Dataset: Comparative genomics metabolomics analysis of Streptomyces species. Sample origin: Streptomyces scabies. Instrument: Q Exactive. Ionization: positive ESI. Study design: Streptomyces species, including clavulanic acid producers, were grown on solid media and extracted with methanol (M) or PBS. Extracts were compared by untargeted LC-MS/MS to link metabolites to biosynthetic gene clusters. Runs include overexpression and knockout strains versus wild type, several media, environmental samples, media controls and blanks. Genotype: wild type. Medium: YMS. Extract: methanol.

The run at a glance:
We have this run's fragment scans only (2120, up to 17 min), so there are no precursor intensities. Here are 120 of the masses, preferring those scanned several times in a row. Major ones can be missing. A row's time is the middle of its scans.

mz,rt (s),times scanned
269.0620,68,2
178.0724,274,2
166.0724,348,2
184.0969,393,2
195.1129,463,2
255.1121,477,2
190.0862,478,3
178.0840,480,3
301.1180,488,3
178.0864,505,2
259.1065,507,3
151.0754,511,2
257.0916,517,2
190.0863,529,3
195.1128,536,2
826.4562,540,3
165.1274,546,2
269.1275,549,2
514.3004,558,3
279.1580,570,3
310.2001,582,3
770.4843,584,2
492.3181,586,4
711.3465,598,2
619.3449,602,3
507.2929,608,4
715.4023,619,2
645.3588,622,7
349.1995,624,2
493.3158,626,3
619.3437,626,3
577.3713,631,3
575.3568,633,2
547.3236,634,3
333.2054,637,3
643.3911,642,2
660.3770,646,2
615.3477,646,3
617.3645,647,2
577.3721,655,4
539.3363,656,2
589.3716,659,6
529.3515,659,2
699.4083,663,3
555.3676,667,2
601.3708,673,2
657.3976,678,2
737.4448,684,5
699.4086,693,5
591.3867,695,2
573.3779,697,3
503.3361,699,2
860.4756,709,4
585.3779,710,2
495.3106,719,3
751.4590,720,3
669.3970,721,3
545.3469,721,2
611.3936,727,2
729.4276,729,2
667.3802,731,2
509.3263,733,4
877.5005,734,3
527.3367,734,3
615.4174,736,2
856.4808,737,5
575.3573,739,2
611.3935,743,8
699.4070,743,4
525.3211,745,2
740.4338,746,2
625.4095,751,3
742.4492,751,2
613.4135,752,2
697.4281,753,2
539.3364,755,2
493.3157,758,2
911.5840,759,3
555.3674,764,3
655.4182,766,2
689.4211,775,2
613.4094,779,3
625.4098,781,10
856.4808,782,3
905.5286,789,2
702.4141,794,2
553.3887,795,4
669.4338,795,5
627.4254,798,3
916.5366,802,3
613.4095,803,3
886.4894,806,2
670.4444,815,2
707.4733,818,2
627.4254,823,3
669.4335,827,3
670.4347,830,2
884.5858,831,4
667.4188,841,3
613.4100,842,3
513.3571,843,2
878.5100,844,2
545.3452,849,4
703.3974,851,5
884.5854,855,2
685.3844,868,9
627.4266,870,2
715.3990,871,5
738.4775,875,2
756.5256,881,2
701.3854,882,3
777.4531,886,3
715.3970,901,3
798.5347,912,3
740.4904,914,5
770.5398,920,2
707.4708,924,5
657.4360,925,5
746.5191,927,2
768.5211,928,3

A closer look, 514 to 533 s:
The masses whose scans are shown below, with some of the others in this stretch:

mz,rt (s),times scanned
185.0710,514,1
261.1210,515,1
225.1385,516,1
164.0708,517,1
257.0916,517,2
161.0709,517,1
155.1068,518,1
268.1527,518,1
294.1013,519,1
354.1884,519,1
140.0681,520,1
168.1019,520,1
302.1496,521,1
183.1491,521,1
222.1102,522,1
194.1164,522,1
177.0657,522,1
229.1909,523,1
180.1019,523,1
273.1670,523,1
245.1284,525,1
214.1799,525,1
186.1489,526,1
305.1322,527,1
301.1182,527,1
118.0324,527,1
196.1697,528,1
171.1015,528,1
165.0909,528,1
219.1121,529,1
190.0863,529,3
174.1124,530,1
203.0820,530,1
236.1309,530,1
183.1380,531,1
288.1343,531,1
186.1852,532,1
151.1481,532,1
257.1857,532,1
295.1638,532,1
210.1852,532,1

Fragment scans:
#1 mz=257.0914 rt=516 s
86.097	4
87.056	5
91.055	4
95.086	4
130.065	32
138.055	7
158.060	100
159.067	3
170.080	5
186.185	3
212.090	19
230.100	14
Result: Ion formula probably C14H13N2O3+. A better scan would help confirm this. Estimated probability 0.89.
Peak assignments: 87.056 C3H7N2O+ (C11H6O2 lost) | 130.065 C9H8N+ (C5H5NO3 lost) | 138.055 C7H8NO2+ (C7H5NO lost) | 158.060 C10H8NO+ (C4H5NO2 lost)

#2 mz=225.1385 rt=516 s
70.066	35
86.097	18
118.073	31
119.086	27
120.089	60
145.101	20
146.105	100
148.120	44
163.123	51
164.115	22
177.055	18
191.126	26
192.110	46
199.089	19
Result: Ion formula C15H17N2+; adduct and structure open. A better scan would help confirm this. Much of the strong signal is not assigned to this ion.

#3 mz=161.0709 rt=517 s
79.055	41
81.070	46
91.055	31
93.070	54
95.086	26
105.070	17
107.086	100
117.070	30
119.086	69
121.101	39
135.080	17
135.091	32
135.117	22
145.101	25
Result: Ion formula probably C9H9N2O+. Much of the strong signal is not assigned to this ion.

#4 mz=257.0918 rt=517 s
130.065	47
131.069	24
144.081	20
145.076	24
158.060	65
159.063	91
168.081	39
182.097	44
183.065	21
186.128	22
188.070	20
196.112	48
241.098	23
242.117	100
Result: Likely formula C14H12N2O3 ([M+H]+, ion C14H13N2O3+). A better scan would help confirm this. Estimated probability 0.71.
Possible structures for C14H12N2O3 [M+H]+ (probability): Cc1[nH]c2ccccc2n2c(=O)c(CC(=O)O)cc1-2 (0.10) | something else (0.90)
Peak assignments: 130.065 C9H8N+ (C5H5NO3 lost) | 144.081 C10H10N+ (C4H3NO3 lost) | 145.076 C9H9N2+ (C5H4O3 lost) | 158.060 C10H8NO+ (C4H5NO2 lost) | 168.081 C12H10N+ (C2H3NO3 lost) | 182.097 C13H12N+ (CHNO3 lost) | 188.070 C11H10NO2+ (C3H3NO lost)

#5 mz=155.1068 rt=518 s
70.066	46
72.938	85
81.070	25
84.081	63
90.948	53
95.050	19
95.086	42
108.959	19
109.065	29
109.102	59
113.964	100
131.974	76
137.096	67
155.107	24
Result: Precursor loses H2O to 137.096, CH2O2 to 109.102, C2H6O to 109.065, C2H4O2 to 95.086. Low-mass fragments fit 137.096 C9H13O+, 109.102 C8H13+, 109.065 C7H9O+, 95.086 C7H11+, 95.050 C6H7O+, 84.081 C5H10N+, 81.070 C6H9+. Possible markers: 84.081 (lysine or pipecolate immonium).

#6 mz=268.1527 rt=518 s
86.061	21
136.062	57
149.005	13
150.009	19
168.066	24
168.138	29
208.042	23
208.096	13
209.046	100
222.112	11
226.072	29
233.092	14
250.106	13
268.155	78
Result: Precursor loses C2H6O to 222.112. Low-mass fragments fit 168.138 C10H18NO+, 168.066 C8H10NO3+, 136.062 C5H6N5+, 86.061 C4H8NO+. Possible markers: 136.062 (protonated adenine).

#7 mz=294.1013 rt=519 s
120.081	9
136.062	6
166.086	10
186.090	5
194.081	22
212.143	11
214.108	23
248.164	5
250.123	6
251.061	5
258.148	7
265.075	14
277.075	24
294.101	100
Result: Precursor loses NH3 to 277.075. Low-mass fragments fit 136.062 C5H6N5+, 120.081 C8H10N+. Possible markers: 136.062 (protonated adenine), 120.081 (phenylalanine immonium).

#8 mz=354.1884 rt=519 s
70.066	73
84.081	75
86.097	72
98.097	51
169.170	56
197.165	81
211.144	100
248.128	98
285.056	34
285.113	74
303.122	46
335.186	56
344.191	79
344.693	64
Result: Low-mass fragments fit 169.170 C10H21N2+, 98.097 C6H12N+, 86.097 C5H12N+, 84.081 C5H10N+. Possible markers: 86.097 (leucine or isoleucine immonium), 84.081 (lysine or pipecolate immonium).

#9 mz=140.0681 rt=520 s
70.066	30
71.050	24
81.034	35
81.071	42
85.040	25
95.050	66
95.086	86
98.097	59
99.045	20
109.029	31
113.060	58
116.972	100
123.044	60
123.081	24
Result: Low-mass fragments fit 85.040 C3H5N2O+.

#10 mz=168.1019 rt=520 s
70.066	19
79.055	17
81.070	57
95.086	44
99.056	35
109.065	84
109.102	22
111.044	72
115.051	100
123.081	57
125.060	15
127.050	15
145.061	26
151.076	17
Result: Ion formula C9H14NO2+; adduct and structure open. Estimated probability 1.00.
Peak assignments: 70.066 C4H8N+ (C5H6O2 lost) | 79.055 C6H7+ (C3H7NO2 lost) | 81.070 C6H9+ (C3H5NO2 lost) | 95.086 C7H11+ (C2H3NO2 lost) | 109.065 C7H9O+ (C2H5NO lost) | 109.102 C8H13+ (CHNO2 lost) | 111.044 C6H7O2+ (C3H7N lost) | 123.081 C8H11O+ (CH3NO lost) | 125.060 C7H9O2+ (C2H5N lost) | 151.076 C9H11O2+ (NH3 lost)

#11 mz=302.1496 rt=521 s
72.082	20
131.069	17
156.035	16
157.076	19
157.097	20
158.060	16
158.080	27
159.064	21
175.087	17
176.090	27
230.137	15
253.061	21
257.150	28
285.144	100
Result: Ion formula C16H20N3O3+; adduct and structure open. A better scan would help confirm this.

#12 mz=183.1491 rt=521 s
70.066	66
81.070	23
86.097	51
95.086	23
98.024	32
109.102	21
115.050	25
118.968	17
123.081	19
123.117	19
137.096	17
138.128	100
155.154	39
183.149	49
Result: Ion formula C10H19N2O+; adduct and structure open. A better scan would help confirm this. Estimated probability 0.92.
Peak assignments: 70.066 C4H8N+ (C6H11NO lost) | 81.070 C6H9+ (C4H10N2O lost) | 86.097 C5H12N+ (C5H7NO lost) | 95.086 C7H11+ (C3H8N2O lost) | 109.102 C8H13+ (C2H6N2O lost) | 123.081 C8H11O+ (C2H8N2 lost) | 123.117 C9H15+ (CH4N2O lost) | 137.096 C9H13O+ (CH6N2 lost) | 138.128 C9H16N+ (CH3NO lost) | 155.154 C9H19N2+ (CO lost) | 183.149 C10H19N2O+ (precursor)

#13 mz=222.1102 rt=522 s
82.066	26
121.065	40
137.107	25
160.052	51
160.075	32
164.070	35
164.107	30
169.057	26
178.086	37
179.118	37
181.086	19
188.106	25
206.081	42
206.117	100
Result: Ion formula C10H17NNaO3+; adduct and structure open. This ion alone may not settle the call.

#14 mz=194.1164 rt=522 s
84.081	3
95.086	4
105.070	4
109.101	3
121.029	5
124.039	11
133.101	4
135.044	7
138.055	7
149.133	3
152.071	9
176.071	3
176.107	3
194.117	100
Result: Ion formula probably C11H16NO2+. Estimated probability 0.79.
Peak assignments: 84.081 C5H10N+ (C6H6O2 lost) | 95.086 C7H11+ (C4H5NO2 lost) | 105.070 C8H9+ (C3H7NO2 lost) | 109.101 C8H13+ (C3H3NO2 lost) | 121.029 C7H5O2+ (C4H11N lost) | 124.039 C6H6NO2+ (C5H10 lost) | 133.101 C10H13+ (CH3NO2 lost) | 135.044 C8H7O2+ (C3H9N lost) | 138.055 C7H8NO2+ (C4H8 lost) | 152.071 C8H10NO2+ (C3H6 lost) | 176.107 C11H14NO+ (H2O lost) | 194.117 C11H16NO2+ (precursor)

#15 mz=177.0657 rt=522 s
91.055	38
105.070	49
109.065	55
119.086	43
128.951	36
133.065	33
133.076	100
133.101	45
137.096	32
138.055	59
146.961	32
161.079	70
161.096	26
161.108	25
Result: Likely formula C9H8N2O2 ([M+H]+, ion C9H9N2O2+). Much of the strong signal is not assigned to this ion.

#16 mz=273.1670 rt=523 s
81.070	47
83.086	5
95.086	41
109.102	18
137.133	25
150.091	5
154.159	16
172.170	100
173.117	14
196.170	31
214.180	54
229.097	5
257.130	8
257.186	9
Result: Ion formula probably C12H26NaO5+. This ion alone may not settle the call. Much of the strong signal is not assigned to this ion.

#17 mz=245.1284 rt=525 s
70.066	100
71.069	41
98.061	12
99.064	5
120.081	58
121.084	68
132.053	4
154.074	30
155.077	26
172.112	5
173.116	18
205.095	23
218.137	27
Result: Likely cyclo(L-Phe-D-Pro), O=C1NC(Cc2ccccc2)C(=O)N2CCCC12 or a close isomer (C14H16N2O2, [M+H]+). Much of the strong signal is not assigned to this ion.

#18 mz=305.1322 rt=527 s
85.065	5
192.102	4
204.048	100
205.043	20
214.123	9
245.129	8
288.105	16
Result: Ion formula probably C16H21N2O2S+. Estimated probability 0.51.
Peak assignments: 85.065 C5H9O+ | 204.048 C11H10NOS+ (C5H11NO lost) | 205.043 C10H9N2OS+ (C6H12O lost) | 214.123 C14H16NO+ (C2H5NOS lost) | 245.129 C14H17N2O2+ (C2H4S lost) | 288.105 C16H18NO2S+ (NH3 lost)

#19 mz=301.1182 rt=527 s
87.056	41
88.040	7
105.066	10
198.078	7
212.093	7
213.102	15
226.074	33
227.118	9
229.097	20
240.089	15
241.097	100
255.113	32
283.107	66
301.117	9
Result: Likely formula C16H16N2O4 ([M+H]+, ion C16H17N2O4+). Estimated probability 0.88.
Possible structures for C16H16N2O4 [M+H]+ (probability): C=CC1=C(C)C(=CC2=NC(=O)C(CCC(=O)O)=C2C)NC1=O (0.15) | something else (0.85)
Peak assignments: 87.056 C3H7N2O+ | 88.040 C3H6NO2+ | 105.066 C3H9N2O2+ (C13H8O2 lost) | 212.093 C10H14NO4+ (C6H3N lost) | 213.102 C13H13N2O+ (C3H4O3 lost) | 226.074 C13H10N2O2+• | 227.118 C14H15N2O+ (C2H2O3 lost) | 229.097 C13H13N2O2+ (C3H4O2 lost) | 240.089 C14H12N2O2+• | 241.097 C14H13N2O2+ (C2H4O2 lost) | 255.113 C15H15N2O2+ (CH2O2 lost) | 301.117 C16H17N2O4+ (precursor)

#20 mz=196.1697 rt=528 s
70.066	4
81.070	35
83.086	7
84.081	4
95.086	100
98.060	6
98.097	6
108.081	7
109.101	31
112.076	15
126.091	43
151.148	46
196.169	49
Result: Ion formula C12H22NO+; adduct and structure open. Estimated probability 0.99.
Peak assignments: 81.070 C6H9+ (C6H13NO lost) | 83.086 C6H11+ (C6H11NO lost) | 95.086 C7H11+ (C5H11NO lost) | 98.060 C5H8NO+ (C7H14 lost) | 98.097 C6H12N+ (C6H10O lost) | 108.081 C7H10N+ (C5H12O lost) | 109.101 C8H13+ (C4H9NO lost) | 112.076 C6H10NO+ (C6H12 lost) | 126.091 C7H12NO+ (C5H10 lost) | 151.148 C11H19+ (CH3NO lost) | 196.169 C12H22NO+ (precursor)

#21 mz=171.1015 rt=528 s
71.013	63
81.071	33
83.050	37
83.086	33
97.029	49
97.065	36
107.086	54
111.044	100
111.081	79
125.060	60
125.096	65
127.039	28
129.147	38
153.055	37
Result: Level 4: C9H15O3+.
Peak assignments: 71.013 C3H3O2+ (C6H12O lost) | 81.071 C6H9+ (C3H6O3 lost) | 83.050 C5H7O+ (C4H8O2 lost) | 83.086 C6H11+ (C3H4O3 lost) | 97.029 C5H5O2+ (C4H10O lost) | 97.065 C6H9O+ (C3H6O2 lost) | 107.086 C8H11+ (CH2O2 + H2O lost) | 111.044 C6H7O2+ (C3H8O lost) | 111.081 C7H11O+ (C2H4O2 lost) | 125.060 C7H9O2+ (C2H6O lost) | 125.096 C8H13O+ (CH2O2 lost) | 127.039 C6H7O3+ (C3H8 lost)

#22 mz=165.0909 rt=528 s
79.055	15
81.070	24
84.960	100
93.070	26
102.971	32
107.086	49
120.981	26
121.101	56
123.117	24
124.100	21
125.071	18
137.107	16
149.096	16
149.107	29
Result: Ion formula C10H13O2+; adduct and structure open. Much of the strong signal is not assigned to this ion.

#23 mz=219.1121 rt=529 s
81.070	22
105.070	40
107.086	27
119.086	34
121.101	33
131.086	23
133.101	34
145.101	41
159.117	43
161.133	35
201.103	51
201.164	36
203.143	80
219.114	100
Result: Ion formula probably C12H15N2O2+. A better scan would help confirm this. Estimated probability 0.78.
Peak assignments: 81.070 C6H9+ (C6H6N2O2 lost) | 105.070 C8H9+ (C4H6N2O2 lost) | 107.086 C8H11+ (C4H4N2O2 lost) | 119.086 C9H11+ (C3H4N2O2 lost) | 121.101 C9H13+ (C3H2N2O2 lost) | 131.086 C10H11+ (C2H4N2O2 lost) | 133.101 C10H13+ (C2H2N2O2 lost) | 145.101 C11H13+ (CH2N2O2 lost) | 201.103 C12H13N2O+ (H2O lost) | 219.114 C12H15N2O2+ (precursor)

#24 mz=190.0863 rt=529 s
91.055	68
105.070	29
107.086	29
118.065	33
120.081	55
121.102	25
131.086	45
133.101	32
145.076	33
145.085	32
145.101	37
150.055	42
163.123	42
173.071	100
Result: Ion formula probably C11H12NO2+. Estimated probability 0.64.
Peak assignments: 91.055 C7H7+ (C4H5NO2 lost) | 105.070 C8H9+ (C3H3NO2 lost) | 107.086 C8H11+ (C3HNO2 lost) | 118.065 C8H8N+ (C3H4O2 lost) | 120.081 C8H10N+ (C3H2O2 lost) | 131.086 C10H11+ (CHNO2 lost) | 150.055 C8H8NO2+ (C3H4 lost)

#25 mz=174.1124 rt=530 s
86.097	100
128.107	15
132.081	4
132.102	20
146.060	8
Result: Tentatively N-acetyl-l-leucine, CC(=O)NC(CC(C)C)C(=O)O or a related isomer (C8H15NO3, [M+H]+). Estimated probability 0.62. Likely class: Carboxylic acids and derivatives.
Peak assignments: 86.097 C5H12N+ (C3H4O3 lost) | 128.107 C7H14NO+ (CH2O2 lost) | 132.102 C6H14NO2+ (C2H2O lost)

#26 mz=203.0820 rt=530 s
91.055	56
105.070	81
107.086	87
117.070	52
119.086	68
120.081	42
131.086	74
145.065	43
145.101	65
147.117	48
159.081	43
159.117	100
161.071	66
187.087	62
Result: Ion formula probably C11H11N2O2+. A better scan would help confirm this. Estimated probability 0.76.
Peak assignments: 91.055 C7H7+ (C4H4N2O2 lost) | 105.070 C8H9+ (C3H2N2O2 lost) | 107.086 C8H11+ (C3N2O2 lost) | 117.070 C9H9+ (C2H2N2O2 lost) | 119.086 C9H11+ (C2N2O2 lost) | 120.081 C8H10N+ (C3HNO2 lost) | 131.086 C10H11+ (CN2O2 lost) | 145.065 C10H9O+ (CH2N2O lost) | 161.071 C9H9N2O+ (C2H2O lost)

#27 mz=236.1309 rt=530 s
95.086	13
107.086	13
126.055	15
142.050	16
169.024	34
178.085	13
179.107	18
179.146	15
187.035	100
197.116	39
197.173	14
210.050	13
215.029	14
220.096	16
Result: Not annotated.

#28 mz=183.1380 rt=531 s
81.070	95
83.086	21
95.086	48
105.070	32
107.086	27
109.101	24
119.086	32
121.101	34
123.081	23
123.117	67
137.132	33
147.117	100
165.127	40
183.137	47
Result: Ion formula C11H19O2+; adduct and structure open. Estimated probability 1.00.
Possible structures (probability): 6-(3-hexenyl)tetrahydro-2H-pyran-2-one, CCC=CCCC1CCCC(=O)O1 as [M+H]+ (0.11) | CC(O)CCCCCC1CCC(=O)O1 as [M+H-H2O]+ (in silico) (0.08) | 4-Hydroxy-4-methyl-7-decenoic acid gamma-lactone, CCC=CCCC1(C)CCC(=O)O1 as [M+H]+ (0.03) | something else (0.78)
Peak assignments: 81.070 C6H9+ (C5H10O2 lost) | 83.086 C6H11+ (C5H8O2 lost) | 95.086 C7H11+ (C4H8O2 lost) | 105.070 C8H9+ | 107.086 C8H11+ (C3H8O2 lost) | 109.101 C8H13+ (C3H6O2 lost) | 119.086 C9H11+ | 121.101 C9H13+ (C2H6O2 lost) | 123.081 C8H11O+ (C3H8O lost) | 123.117 C9H15+ (C2H4O2 lost) | 137.132 C10H17+ (CH2O2 lost) | 147.117 C11H15+ (2 H2O lost) | 165.127 C11H17O+ (H2O lost) | 183.137 C11H19O2+ (precursor)

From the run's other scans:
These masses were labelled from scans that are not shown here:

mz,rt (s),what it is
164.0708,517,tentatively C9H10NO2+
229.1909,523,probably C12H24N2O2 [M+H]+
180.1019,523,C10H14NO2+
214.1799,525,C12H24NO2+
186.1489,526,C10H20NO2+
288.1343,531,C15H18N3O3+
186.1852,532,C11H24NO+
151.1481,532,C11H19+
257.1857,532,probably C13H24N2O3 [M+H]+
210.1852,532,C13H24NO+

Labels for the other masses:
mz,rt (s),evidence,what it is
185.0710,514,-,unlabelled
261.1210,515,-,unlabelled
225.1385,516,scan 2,probably C15H17N2+ (the spectrum may be mixed)
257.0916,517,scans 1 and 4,probably C14H12N2O3 [M+H]+
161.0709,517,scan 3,tentatively C9H9N2O+ (the spectrum may be mixed)
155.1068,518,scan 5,unlabelled
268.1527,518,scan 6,unlabelled
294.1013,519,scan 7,unlabelled
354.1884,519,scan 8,unlabelled
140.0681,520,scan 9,unlabelled
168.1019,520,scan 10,C9H14NO2+
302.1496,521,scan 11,probably C16H20N3O3+
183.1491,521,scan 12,probably C10H19N2O+
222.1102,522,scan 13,probably C10H17NNaO3+
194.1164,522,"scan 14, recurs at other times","tentatively C11H16NO2+ (perhaps background, or a peak's tail)"
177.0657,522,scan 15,probably C9H8N2O2 [M+H]+ (the spectrum may be mixed)
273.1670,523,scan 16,tentatively C12H26NaO5+ (the spectrum may be mixed)
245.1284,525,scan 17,"likely cyclo(L-Phe-D-Pro) or an isomer, C14H16N2O2 [M+H]+ (the spectrum may be mixed)"
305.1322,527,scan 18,tentatively C16H21N2O2S+
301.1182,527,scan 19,probably C16H16N2O4 [M+H]+
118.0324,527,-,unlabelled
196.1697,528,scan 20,C12H22NO+
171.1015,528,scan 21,C9H15O3+
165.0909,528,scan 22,probably C10H13O2+ (the spectrum may be mixed)
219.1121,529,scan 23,tentatively C12H15N2O2+
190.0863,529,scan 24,tentatively C11H12NO2+
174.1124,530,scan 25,"tentatively N-acetyl-l-leucine or an isomer, C8H15NO3 [M+H]+"
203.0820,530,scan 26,tentatively C11H11N2O2+
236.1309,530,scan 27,unlabelled
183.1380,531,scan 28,C11H19O2+
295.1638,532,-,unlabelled